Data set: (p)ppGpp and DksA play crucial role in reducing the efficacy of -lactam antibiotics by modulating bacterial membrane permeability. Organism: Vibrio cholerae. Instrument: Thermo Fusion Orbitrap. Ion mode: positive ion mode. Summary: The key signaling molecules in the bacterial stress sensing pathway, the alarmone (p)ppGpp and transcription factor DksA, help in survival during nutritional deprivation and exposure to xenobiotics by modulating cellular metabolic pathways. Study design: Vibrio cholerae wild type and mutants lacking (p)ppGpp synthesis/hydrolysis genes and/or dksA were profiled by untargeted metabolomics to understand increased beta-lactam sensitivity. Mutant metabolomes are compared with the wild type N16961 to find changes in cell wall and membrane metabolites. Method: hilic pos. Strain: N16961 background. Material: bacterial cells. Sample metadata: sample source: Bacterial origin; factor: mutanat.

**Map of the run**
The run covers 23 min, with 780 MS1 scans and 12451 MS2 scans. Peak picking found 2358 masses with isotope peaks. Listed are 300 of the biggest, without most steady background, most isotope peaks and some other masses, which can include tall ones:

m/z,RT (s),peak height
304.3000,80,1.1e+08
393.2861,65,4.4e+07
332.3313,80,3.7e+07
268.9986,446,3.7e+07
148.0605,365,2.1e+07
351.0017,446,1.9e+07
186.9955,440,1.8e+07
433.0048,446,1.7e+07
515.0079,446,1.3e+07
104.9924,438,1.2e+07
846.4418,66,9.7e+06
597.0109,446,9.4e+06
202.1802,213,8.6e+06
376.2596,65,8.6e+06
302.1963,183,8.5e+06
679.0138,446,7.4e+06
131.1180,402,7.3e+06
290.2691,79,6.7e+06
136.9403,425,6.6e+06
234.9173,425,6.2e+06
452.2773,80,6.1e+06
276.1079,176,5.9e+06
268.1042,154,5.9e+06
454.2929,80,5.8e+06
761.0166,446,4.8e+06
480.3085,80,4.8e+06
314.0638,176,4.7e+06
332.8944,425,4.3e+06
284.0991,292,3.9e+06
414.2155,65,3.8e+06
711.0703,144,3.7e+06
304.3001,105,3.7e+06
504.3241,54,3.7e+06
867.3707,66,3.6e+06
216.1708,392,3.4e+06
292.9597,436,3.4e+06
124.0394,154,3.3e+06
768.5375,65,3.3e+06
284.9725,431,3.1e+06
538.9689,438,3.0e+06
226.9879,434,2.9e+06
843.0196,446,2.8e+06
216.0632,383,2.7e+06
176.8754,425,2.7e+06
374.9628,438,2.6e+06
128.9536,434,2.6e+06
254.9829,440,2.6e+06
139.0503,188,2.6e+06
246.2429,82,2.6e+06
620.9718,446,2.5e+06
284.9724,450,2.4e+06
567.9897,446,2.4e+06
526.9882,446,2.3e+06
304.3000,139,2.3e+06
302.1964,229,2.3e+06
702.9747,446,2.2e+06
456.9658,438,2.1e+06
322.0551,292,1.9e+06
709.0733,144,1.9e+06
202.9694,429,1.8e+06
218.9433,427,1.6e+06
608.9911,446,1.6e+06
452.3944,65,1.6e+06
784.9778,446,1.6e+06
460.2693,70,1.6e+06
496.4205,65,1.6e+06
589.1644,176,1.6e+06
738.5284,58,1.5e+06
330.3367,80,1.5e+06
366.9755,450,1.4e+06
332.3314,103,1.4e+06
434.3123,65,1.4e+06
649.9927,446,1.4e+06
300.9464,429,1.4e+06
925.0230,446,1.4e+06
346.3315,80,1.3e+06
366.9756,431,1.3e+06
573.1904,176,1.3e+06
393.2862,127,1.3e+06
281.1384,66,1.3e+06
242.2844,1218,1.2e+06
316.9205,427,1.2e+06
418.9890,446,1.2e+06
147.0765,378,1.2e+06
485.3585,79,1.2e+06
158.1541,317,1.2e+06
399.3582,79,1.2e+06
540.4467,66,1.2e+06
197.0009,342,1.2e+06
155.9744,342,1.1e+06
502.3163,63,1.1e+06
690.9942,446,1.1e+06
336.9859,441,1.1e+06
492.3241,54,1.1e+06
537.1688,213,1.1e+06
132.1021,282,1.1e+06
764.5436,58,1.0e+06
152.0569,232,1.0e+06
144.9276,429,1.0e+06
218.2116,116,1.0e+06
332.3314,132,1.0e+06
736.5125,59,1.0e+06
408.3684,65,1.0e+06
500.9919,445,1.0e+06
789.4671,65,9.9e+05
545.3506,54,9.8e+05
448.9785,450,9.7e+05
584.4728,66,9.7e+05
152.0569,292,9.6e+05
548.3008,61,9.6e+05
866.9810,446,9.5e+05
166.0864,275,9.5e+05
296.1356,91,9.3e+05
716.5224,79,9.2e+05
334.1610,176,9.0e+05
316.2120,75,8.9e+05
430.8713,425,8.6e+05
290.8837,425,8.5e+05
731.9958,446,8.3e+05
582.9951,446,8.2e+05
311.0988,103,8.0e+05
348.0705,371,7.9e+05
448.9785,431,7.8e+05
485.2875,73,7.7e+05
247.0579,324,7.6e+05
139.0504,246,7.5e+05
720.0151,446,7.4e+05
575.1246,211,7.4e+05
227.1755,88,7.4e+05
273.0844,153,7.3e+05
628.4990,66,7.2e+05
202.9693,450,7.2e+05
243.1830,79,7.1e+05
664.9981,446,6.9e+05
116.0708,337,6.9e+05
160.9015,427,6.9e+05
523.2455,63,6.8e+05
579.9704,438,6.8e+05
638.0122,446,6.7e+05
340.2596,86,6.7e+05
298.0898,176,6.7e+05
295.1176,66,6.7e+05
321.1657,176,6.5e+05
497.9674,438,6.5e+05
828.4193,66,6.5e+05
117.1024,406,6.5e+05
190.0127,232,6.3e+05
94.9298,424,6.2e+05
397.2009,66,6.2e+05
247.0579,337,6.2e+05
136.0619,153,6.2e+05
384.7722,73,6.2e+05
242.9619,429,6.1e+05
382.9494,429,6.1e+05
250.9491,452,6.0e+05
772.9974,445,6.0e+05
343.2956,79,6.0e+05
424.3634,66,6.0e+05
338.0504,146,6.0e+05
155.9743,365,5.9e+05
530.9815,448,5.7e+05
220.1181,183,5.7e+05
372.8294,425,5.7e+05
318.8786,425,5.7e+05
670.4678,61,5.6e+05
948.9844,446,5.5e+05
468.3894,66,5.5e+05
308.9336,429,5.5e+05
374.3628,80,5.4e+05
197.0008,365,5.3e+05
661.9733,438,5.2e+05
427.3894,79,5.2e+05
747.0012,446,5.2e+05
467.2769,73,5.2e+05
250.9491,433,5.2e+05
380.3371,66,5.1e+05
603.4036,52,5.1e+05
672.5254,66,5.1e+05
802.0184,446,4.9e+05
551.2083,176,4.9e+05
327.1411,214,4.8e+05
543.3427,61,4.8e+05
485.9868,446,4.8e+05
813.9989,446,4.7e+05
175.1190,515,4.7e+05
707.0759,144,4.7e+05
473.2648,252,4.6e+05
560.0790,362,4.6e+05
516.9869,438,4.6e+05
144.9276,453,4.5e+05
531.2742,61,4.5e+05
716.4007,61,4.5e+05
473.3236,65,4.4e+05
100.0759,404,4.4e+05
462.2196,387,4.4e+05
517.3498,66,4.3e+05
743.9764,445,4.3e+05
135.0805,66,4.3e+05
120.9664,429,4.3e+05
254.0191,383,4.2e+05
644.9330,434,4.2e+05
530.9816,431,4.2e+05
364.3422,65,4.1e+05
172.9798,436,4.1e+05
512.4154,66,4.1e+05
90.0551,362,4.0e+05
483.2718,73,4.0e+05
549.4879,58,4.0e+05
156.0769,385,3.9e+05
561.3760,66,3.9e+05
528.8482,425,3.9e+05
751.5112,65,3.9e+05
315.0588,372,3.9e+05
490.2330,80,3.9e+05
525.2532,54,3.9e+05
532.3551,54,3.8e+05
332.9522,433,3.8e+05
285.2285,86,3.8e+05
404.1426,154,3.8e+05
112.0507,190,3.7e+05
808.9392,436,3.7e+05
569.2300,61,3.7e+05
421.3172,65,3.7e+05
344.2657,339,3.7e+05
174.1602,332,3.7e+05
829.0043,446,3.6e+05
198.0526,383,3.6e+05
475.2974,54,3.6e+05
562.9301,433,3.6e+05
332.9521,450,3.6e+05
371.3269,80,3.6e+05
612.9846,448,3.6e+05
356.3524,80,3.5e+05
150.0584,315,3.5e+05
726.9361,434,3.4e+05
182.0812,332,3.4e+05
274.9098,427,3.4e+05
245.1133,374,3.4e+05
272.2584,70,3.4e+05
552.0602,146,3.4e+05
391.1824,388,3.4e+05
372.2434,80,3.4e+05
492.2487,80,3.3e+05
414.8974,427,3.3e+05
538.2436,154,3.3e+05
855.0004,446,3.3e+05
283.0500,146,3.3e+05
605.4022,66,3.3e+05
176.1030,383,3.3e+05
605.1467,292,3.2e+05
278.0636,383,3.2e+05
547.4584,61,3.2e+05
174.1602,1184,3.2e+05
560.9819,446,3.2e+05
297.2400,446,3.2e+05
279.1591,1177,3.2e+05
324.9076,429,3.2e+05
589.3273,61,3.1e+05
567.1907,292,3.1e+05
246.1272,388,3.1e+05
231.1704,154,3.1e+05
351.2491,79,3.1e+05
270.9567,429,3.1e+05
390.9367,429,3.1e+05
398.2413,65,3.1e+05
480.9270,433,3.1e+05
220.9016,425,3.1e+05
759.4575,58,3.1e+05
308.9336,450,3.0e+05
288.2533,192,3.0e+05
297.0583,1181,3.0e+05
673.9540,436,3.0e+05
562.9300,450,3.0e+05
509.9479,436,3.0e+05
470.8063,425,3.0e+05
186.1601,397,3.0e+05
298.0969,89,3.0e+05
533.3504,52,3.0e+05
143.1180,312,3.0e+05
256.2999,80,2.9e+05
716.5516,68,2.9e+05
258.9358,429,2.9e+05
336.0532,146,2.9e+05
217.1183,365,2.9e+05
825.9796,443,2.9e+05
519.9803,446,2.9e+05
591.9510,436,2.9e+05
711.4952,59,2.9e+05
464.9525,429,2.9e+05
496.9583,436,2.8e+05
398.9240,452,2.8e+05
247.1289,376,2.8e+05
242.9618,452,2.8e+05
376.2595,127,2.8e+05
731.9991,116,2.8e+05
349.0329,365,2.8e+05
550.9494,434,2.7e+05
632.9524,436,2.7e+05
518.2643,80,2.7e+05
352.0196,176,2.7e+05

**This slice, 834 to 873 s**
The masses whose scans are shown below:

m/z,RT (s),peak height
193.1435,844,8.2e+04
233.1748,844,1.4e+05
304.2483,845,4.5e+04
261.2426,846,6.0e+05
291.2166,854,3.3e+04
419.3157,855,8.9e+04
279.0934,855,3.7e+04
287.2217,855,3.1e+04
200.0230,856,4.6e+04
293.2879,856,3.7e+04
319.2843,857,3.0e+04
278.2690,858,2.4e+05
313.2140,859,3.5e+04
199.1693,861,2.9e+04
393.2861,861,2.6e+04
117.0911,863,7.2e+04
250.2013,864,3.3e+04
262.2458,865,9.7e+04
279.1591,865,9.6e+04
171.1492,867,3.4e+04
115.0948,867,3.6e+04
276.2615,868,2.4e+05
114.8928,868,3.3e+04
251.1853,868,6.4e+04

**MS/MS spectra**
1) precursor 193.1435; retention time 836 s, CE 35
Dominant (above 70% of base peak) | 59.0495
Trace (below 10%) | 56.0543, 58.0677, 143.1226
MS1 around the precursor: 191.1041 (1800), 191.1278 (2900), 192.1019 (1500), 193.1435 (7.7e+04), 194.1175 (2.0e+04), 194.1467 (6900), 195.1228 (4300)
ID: Ion formula C9H21O4+; adduct and structure open. Estimated probability 0.96.
Fragment ions: 59.0495 = C3H7O+ loss of C6H14O3

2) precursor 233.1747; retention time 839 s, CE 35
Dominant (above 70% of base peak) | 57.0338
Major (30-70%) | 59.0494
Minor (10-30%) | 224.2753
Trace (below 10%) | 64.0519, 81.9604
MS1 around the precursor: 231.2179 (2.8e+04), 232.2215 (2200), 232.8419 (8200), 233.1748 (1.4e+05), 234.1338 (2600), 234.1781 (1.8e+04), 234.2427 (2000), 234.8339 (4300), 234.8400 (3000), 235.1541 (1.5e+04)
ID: Ion formula C12H25O4+; adduct and structure open. Estimated probability 0.96.
Possible structures (probability): CC=COC(C)COCC(C)OCC(C)O as [M+H]+ (in silico): 0.07 | CC=COCC(C)OCC(C)OCC(C)O as [M+H]+: 0.05 | Tetrapropylene glycol, CC(O)COC(C)COC(C)COC(C)CO as [M+H-H2O]+: 0.05 | 3-[3-(3-prop-2-enoxypropoxy)propoxy]propan-1-ol, C=CCOCCCOCCCOCCCO as [M+H]+: 0.03 | something else: 0.80
Fragment ions: 57.0338 = C3H5O+ loss of C9H20O3 | 59.0494 = C3H7O+ loss of C9H18O3

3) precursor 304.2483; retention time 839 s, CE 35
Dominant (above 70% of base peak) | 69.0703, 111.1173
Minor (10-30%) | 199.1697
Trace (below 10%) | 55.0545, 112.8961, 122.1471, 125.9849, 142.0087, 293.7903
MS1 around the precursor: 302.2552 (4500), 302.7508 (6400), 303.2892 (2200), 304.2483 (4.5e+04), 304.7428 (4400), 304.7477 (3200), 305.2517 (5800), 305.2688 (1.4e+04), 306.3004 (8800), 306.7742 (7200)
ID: 2,2,4-Trimethyl-1,3-pentadienol diisobutyrate, CC(C)C(=O)OCC(C)(C)C(OC(=O)C(C)C)C(C)C; C16H30O4, [M+NH4]+. No standard was run. Estimated probability 0.91.
Possible structures for C16H30O4 [M+NH4]+ (probability): 2,2,4-Trimethyl-1,3-pentadienol diisobutyrate, CC(C)C(=O)OCC(C)(C)C(OC(=O)C(C)C)C(C)C: 0.91 | something else: 0.09
Fragment ions: 55.0545 = C4H7+ | 69.0703 = C5H9+ | 111.1173 = C8H15+ loss of C8H19NO4 | 199.1697 = C12H23O2+ loss of C4H11NO2

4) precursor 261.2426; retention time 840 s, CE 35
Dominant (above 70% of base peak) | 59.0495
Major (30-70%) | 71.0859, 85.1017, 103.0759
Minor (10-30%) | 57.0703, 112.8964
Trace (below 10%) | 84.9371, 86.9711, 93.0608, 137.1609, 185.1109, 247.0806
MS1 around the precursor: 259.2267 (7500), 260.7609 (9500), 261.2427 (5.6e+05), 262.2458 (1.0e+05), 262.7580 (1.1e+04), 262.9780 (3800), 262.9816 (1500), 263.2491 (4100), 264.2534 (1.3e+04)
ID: C15H33O3+; most likely C15H32O3 as [M+H]+. No structure assigned. Estimated probability 0.97.
Possible structures for C15H32O3 [M+H]+ (probability): 1-[2-(2-methoxyethoxy)ethoxy]decane, CCCCCCCCCCOCCOCCOC: 0.45 | something else: 0.55
Fragment ions: 57.0703 = C4H9+ | 59.0495 = C3H7O+ | 71.0859 = C5H11+ loss of C10H22O3 | 85.1017 = C6H13+ loss of C9H20O3 | 103.0759 = C5H11O2+ loss of C10H22O

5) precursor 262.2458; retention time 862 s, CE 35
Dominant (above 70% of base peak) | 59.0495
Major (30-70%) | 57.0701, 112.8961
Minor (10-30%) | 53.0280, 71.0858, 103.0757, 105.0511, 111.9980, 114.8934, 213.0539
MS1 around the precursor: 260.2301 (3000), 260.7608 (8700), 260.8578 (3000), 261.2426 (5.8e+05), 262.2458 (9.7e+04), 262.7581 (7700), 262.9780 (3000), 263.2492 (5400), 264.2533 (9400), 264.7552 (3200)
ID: C15H33O3+; most likely C15H32O3 as [M+H]+. No structure assigned. Estimated probability 0.90. Class: Organooxygen compounds. The selected precursor is its M+1 isotope peak.

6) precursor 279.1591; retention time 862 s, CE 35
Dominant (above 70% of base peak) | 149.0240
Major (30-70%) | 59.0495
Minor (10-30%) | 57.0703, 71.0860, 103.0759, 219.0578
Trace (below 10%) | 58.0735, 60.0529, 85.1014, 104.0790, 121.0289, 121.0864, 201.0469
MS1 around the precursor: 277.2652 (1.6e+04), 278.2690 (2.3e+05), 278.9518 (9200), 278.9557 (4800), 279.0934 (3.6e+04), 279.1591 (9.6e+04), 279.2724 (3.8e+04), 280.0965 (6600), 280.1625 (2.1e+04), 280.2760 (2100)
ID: Candidate ion formulas, none certain: C16H23O4+ 0.88. The first would be C16H22O4 as [M+H]+. Under C16H23O4+: peaks explained: 149.0240 C8H5O3+, 121.0289 C7H5O2+, 103.0759 C5H11O2+, 85.1014 C6H13+, 71.0860 C5H11+, 59.0495 C3H7O+, 57.0703 C4H9+.

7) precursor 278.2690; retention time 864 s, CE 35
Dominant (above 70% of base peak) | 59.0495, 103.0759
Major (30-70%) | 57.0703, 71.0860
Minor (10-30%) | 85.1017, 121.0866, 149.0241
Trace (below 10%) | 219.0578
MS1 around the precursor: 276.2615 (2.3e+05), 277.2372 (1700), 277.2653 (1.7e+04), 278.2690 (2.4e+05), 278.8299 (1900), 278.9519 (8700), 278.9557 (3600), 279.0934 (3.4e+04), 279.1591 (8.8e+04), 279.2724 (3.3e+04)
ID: [M+NH4]+ of C15H32O3; a weak lead is 1-[2-(2-methoxyethoxy)ethoxy]decane, CCCCCCCCCCOCCOCCOC or something close to it. Estimated probability 0.52. Class: Organooxygen compounds.
Fragment ions: 57.0703 = C4H9+ | 59.0495 = C3H7O+ | 71.0860 = C5H11+ | 85.1017 = C6H13+ | 103.0759 = C5H11O2+ | 121.0866 = C5H13O3+ loss of C10H23N

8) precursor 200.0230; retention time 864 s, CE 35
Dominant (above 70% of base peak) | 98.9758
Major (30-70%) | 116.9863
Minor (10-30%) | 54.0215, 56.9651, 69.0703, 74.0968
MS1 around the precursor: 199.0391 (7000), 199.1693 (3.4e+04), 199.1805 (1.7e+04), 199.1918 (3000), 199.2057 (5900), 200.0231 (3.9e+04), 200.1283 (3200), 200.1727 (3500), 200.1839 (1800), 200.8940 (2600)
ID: Reads as inorganic or metal-containing ion. Estimated probability 0.80.

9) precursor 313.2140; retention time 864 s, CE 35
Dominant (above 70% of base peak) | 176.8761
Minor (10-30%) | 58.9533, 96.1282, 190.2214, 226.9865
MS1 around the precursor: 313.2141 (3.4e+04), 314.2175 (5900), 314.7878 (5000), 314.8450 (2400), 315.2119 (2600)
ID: Ion formula C16H34KO3+; adduct and structure open. This ion alone may not settle the call. Some main peaks are unassigned, so the spectrum may be mixed.

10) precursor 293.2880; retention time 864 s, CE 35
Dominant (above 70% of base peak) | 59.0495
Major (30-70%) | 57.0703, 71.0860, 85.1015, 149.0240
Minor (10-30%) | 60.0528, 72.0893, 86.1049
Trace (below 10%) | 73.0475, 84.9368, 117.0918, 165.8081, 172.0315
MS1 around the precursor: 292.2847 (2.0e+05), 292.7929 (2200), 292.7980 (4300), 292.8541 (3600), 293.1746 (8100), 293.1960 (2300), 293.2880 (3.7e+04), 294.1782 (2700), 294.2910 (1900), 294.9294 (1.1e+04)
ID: C16H38NO3+; most likely C16H34O3 as [M+NH4]+. No structure assigned. The selected precursor is its M+1 isotope peak. Estimated probability 0.89.

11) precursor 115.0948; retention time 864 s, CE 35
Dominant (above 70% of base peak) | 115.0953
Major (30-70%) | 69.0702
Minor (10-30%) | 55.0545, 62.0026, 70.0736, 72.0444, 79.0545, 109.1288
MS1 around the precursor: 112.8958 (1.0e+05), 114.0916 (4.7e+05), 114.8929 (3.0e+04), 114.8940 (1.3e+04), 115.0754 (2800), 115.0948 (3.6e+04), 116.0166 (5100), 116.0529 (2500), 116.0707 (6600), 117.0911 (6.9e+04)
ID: [M+H]+ of C6H11NO; best candidate, uncertain: Caprolactam, OC1=NCCCCC1. The selected precursor is its M+1 isotope peak. Estimated probability 0.68. The spectrum may be mixed.

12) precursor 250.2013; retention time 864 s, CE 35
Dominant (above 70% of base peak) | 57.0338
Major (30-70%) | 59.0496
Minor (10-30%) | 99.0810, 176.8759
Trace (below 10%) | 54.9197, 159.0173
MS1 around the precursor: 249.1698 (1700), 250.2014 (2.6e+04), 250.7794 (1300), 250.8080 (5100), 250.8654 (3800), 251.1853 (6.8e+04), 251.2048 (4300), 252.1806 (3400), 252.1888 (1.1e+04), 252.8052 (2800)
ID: Best ion formula, uncertain: C12H28NO4+. Estimated probability 0.67.
Possible structures for C12H24O4 [M+NH4]+ (probability): C=CCOCC(C)OCC(C)OCC(C)O: 0.31 | 2-[2-(2-prop-2-enoxypropoxy)propoxy]propan-1-ol, C=CCOC(C)COC(C)COC(C)CO: 0.05 | something else: 0.64
Fragment ions: 57.0338 = C3H5O+ | 59.0496 = C3H7O+ loss of C9H21NO3 | 99.0810 = C6H11O+

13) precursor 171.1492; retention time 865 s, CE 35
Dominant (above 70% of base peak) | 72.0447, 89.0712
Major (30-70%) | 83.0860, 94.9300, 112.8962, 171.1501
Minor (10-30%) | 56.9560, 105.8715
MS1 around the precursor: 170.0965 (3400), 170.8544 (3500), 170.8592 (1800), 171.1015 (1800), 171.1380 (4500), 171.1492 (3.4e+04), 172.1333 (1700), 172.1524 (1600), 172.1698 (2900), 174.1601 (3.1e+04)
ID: [M+H]+ of C9H18N2O; best candidate, uncertain: 3-Cyclohexyl-1,1-dimethylurea, CN(C)C(=O)NC1CCCCC1. Estimated probability 0.59.
Possible structures for C9H18N2O [M+H]+ (probability): 3-Cyclohexyl-1,1-dimethylurea, CN(C)C(=O)NC1CCCCC1: 0.59 | N,N,4,4,6-pentamethyl-5,6-dihydro-1,3-oxazin-2-amine, CC1CC(C)(C)N=C(N(C)C)O1: 0.05 | something else: 0.36
Fragment ions: 72.0447 = C3H6NO+ loss of C6H13N | 83.0860 = C6H11+ loss of C3H8N2O | 89.0712 = C3H9N2O+ loss of C6H10 | 171.1501 = C9H19N2O+ (precursor)

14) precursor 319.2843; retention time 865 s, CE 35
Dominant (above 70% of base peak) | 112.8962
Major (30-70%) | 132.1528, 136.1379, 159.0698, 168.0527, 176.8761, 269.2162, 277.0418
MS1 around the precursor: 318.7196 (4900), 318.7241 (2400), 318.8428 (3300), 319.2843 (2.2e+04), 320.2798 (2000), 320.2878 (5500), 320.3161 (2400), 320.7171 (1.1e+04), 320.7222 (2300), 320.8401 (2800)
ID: Best ion formula, uncertain: C18H39O4+. This ion alone may not settle the call. Some main peaks are unassigned, so the spectrum may be mixed.

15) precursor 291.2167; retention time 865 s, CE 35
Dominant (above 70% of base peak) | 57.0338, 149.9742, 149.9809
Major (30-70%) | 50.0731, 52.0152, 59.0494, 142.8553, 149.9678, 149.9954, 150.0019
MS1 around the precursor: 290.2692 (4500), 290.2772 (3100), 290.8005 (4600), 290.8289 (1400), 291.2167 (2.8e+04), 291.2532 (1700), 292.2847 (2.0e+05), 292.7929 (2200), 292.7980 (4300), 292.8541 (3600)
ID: Best ion formula, uncertain: C15H31O5+. This scan alone may not settle the call. Some main peaks are unassigned, so the spectrum may be mixed.

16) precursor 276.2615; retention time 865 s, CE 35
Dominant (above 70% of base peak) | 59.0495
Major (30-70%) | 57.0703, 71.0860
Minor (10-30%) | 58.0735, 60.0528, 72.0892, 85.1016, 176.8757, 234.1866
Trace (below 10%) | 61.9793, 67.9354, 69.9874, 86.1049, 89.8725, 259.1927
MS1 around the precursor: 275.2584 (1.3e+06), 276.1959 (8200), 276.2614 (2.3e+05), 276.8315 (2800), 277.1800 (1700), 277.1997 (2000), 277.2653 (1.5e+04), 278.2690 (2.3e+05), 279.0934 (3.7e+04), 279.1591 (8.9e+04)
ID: C16H35O3+; most likely C16H34O3 as [M+H]+. No structure assigned. The selected precursor is its M+1 isotope peak. Estimated probability 0.92.

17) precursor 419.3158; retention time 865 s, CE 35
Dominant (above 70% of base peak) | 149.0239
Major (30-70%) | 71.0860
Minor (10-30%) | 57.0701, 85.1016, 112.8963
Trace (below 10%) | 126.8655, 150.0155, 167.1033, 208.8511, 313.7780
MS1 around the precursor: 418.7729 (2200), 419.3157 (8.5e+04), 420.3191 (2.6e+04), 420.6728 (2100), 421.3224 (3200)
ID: Candidate ion formulas, none certain: C26H43O4+ 0.81. The first would be C26H42O4 as [M+H]+. Under C26H43O4+: fragment formulas: 149.0239 C8H5O3+, 85.1016 C6H13+, 71.0860 C5H11+, 57.0701 C4H9+.

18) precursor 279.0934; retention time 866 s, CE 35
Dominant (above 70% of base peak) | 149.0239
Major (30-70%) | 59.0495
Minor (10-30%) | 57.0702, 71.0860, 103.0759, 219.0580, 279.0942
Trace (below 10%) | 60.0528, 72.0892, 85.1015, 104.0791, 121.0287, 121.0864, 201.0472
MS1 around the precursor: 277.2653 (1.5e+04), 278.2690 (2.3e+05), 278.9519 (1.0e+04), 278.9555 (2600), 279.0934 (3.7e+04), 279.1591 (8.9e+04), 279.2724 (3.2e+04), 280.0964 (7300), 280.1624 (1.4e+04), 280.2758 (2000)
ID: Best ion formula, uncertain: C18H16OP+. Some main peaks are unassigned, so the spectrum may be mixed. The spectrum may be mixed.

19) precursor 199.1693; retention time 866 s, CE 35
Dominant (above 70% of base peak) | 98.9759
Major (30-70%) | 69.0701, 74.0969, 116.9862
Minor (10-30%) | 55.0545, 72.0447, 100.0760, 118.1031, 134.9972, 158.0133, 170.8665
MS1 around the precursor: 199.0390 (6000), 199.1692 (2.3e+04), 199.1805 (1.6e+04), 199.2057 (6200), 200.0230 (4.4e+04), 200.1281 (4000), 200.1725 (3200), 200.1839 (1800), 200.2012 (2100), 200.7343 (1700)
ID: Best ion formula, uncertain: C12H23O2+. Some main peaks are unassigned, so the spectrum may be mixed. The spectrum may be mixed.

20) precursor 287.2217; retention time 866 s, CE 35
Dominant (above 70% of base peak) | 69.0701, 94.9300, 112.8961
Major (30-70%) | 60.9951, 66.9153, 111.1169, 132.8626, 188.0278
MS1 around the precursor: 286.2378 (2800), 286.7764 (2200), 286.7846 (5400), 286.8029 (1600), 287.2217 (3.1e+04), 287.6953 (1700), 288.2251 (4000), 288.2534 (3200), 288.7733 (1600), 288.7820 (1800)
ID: [M+H]+ of C16H30O4, probably 2,2,4-Trimethyl-1,3-pentadienol diisobutyrate, CC(C)C(=O)OCC(C)(C)C(OC(=O)C(C)C)C(C)C. Some main peaks are unassigned, so the spectrum may be mixed.

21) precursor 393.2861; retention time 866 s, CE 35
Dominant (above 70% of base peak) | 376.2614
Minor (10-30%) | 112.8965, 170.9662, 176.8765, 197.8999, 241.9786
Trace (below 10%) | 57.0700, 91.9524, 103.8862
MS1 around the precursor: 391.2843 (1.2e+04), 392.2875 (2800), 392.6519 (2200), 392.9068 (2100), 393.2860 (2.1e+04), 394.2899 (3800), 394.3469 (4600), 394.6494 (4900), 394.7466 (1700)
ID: [M+NH4]+ of C21H33N3O3; best candidate, uncertain: CC(C)(C)C(=O)Nc1cc(NC(=O)C(C)(C)C)cc(NC(=O)C(C)(C)C)c1. This scan alone may not settle the call. Estimated probability 0.56.
Possible structures for C21H33N3O3 [M+NH4]+ (probability): CC(C)(C)C(=O)Nc1cc(NC(=O)C(C)(C)C)cc(NC(=O)C(C)(C)C)c1: 0.56 | something else: 0.44
Fragment ions: 57.0700 = C4H9+ | 376.2614 = C21H34N3O3+ loss of NH3

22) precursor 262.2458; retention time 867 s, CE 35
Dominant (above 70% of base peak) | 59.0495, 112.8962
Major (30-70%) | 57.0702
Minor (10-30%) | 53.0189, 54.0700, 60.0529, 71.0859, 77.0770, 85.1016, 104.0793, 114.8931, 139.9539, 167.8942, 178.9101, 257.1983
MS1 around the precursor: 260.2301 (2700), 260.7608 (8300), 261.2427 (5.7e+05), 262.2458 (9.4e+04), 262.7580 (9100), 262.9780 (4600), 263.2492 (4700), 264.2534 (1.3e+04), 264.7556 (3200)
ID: Ion formula C15H33O3+; adduct and structure open. The selected precursor is its M+1 isotope peak.

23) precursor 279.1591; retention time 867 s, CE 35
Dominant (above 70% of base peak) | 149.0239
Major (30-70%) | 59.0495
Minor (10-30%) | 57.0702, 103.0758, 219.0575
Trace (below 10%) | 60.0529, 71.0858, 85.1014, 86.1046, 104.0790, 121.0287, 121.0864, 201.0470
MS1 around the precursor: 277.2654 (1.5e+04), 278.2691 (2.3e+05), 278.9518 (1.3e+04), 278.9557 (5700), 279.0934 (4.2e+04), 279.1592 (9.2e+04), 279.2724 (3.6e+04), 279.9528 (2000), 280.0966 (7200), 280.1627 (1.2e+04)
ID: C16H23O4+; most likely C16H22O4 as [M+H]+. No structure assigned. Estimated probability 0.78. Class: Benzene and substituted derivatives. The spectrum may be mixed.
Fragment ions: 57.0702 = C4H9+ | 59.0495 = C3H7O+ | 71.0858 = C5H11+ | 85.1014 = C6H13+ loss of C10H10O4 | 103.0758 = C5H11O2+ loss of C11H12O2 | 121.0864 = C5H13O3+ loss of C11H10O | 149.0239 = C8H5O3+ loss of C8H18O

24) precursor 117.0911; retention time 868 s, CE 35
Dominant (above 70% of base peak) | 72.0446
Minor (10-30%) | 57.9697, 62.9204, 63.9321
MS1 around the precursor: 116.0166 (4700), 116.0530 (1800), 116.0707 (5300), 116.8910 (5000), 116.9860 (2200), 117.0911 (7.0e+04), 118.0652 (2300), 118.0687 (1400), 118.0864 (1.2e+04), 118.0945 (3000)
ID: C6H13O2+; most likely C6H12O2 as [M+H]+. No structure assigned. Some main peaks are unassigned, so the spectrum may be mixed.

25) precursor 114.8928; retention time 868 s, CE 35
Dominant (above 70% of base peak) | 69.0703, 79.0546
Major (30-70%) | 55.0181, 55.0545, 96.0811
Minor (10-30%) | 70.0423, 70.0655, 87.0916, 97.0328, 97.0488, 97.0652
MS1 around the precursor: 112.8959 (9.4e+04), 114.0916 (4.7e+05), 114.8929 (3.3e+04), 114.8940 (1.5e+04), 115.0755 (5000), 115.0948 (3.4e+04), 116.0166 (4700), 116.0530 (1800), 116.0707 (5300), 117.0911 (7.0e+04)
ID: No annotation. The spectrum may be mixed.

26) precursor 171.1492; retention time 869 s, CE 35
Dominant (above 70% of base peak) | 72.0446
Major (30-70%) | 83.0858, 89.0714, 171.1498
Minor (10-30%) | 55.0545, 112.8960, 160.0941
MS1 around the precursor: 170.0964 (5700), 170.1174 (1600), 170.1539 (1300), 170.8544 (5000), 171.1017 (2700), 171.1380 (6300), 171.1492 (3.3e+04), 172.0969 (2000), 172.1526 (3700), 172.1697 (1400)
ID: [M+H]+ of C9H18N2O; best candidate, uncertain: 3-Cyclohexyl-1,1-dimethylurea, CN(C)C(=O)NC1CCCCC1. Estimated probability 0.60.
Possible structures for C9H18N2O [M+H]+ (probability): 3-Cyclohexyl-1,1-dimethylurea, CN(C)C(=O)NC1CCCCC1: 0.60 | N,N,4,4,6-pentamethyl-5,6-dihydro-1,3-oxazin-2-amine, CC1CC(C)(C)N=C(N(C)C)O1: 0.05 | something else: 0.35
Fragment ions: 55.0545 = C4H7+ loss of C5H12N2O | 72.0446 = C3H6NO+ loss of C6H13N | 83.0858 = C6H11+ loss of C3H8N2O | 89.0714 = C3H9N2O+ loss of C6H10 | 171.1498 = C9H19N2O+ (precursor)

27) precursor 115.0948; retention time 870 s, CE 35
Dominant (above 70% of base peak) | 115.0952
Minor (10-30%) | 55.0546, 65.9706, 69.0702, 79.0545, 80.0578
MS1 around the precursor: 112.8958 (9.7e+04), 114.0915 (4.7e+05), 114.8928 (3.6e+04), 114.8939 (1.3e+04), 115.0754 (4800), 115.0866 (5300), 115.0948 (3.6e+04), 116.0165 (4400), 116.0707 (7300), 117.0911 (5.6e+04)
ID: Ion formula C6H12NO+; adduct and structure open. The selected precursor is its M+1 isotope peak. Estimated probability 0.98. The spectrum may be mixed.

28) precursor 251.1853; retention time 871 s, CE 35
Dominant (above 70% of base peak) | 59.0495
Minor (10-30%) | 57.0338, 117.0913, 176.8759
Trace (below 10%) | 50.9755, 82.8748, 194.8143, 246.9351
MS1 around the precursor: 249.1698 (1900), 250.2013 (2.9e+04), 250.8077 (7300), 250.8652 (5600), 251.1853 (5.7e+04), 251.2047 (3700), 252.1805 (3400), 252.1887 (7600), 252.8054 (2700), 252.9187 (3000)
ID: [M+H]+ of C12H26O5; best candidate, uncertain: Tetrapropylene glycol, CC(O)COC(C)COC(C)COC(C)CO. Estimated probability 0.53. Class: Organooxygen compounds.
Possible structures for C12H26O5 [M+H]+ (probability): Tetrapropylene glycol, CC(O)COC(C)COC(C)COC(C)CO: 0.53 | CC(O)COC(C)COCC(C)OCC(C)O: 0.06 | 1-[2-[2-(2-hydroxypropoxy)propoxy]propoxy]propan-2-ol, CC(O)COCC(C)OCC(C)OCC(C)O: 0.05 | CC(O)COCC(C)OC(C)COCC(C)O: 0.05 | 3-[3-[3-(3-hydroxypropoxy)propoxy]propoxy]propan-1-ol, OCCCOCCCOCCCOCCCO: 0.05 | something else: 0.26
Fragment ions: 57.0338 = C3H5O+ | 59.0495 = C3H7O+ loss of C9H20O4 | 117.0913 = C6H13O2+ loss of C6H14O3

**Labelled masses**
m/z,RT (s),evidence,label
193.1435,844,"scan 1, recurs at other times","C9H21O4+ (perhaps background, or a peak's tail)"
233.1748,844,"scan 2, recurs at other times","C12H25O4+ (perhaps background, or a peak's tail)"
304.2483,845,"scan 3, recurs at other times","2,2,4-Trimethyl-1,3-pentadienol diisobutyrate, C16H30O4 [M+NH4]+, usually a lab contaminant (perhaps background, or a peak's tail)"
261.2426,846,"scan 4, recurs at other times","probably C15H32O3 [M+H]+ (perhaps background, or a peak's tail)"
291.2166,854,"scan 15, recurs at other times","tentatively C15H31O5+ (the spectrum may be mixed) (perhaps background, or a peak's tail)"
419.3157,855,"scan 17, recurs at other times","no label (perhaps background, or a peak's tail)"
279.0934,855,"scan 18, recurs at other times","tentatively C18H16OP+ (the spectrum may be mixed) (perhaps background, or a peak's tail)"
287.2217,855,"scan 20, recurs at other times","likely 2,2,4-Trimethyl-1,3-pentadienol diisobutyrate, C16H30O4 [M+H]+ (the spectrum may be mixed), usually a lab contaminant (perhaps background, or a peak's tail)"
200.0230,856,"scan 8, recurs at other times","probably an inorganic or metal-containing ion (perhaps background, or a peak's tail)"
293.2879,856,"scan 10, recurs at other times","perhaps an isotope peak of C16H38NO3+ (perhaps background, or a peak's tail)"
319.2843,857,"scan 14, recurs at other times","tentatively C18H39O4+ (the spectrum may be mixed) (perhaps background, or a peak's tail)"
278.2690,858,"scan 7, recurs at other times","tentatively 1-[2-(2-methoxyethoxy)ethoxy]decane or an isomer, C15H32O3 [M+NH4]+, usually a lab contaminant (perhaps background, or a peak's tail)"
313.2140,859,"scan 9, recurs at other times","probably C16H34KO3+ (the spectrum may be mixed) (perhaps background, or a peak's tail)"
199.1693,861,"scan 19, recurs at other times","tentatively C12H23O2+ (the spectrum may be mixed) (perhaps background, or a peak's tail)"
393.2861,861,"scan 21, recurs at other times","tentatively CC(C)(C)C(=O)Nc1cc(NC(=O)C(C)(C)C)cc(NC(=O)C(C)(C)C)c1, C21H33N3O3 [M+NH4]+, usually a lab contaminant (perhaps background, or a peak's tail)"
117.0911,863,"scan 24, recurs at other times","probably C6H12O2 [M+H]+ (the spectrum may be mixed) (perhaps background, or a peak's tail)"
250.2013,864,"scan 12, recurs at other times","tentatively C12H28NO4+ (perhaps background, or a peak's tail)"
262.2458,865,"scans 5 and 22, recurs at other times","perhaps an isotope peak of C15H33O3+ (perhaps background, or a peak's tail)"
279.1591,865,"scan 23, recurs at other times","probably C16H22O4 [M+H]+ (the spectrum may be mixed) (perhaps background, or a peak's tail)"
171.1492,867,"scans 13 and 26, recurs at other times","tentatively 3-Cyclohexyl-1,1-dimethylurea, C9H18N2O [M+H]+ (perhaps background, or a peak's tail)"
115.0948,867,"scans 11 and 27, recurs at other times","perhaps an isotope peak of C6H12NO+ (perhaps background, or a peak's tail)"
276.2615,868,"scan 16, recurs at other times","perhaps an isotope peak of C16H35O3+ (perhaps background, or a peak's tail)"
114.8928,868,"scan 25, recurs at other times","no label (perhaps background, or a peak's tail)"
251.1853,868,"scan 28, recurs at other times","tentatively Tetrapropylene glycol, C12H26O5 [M+H]+, usually a lab contaminant (perhaps background, or a peak's tail)"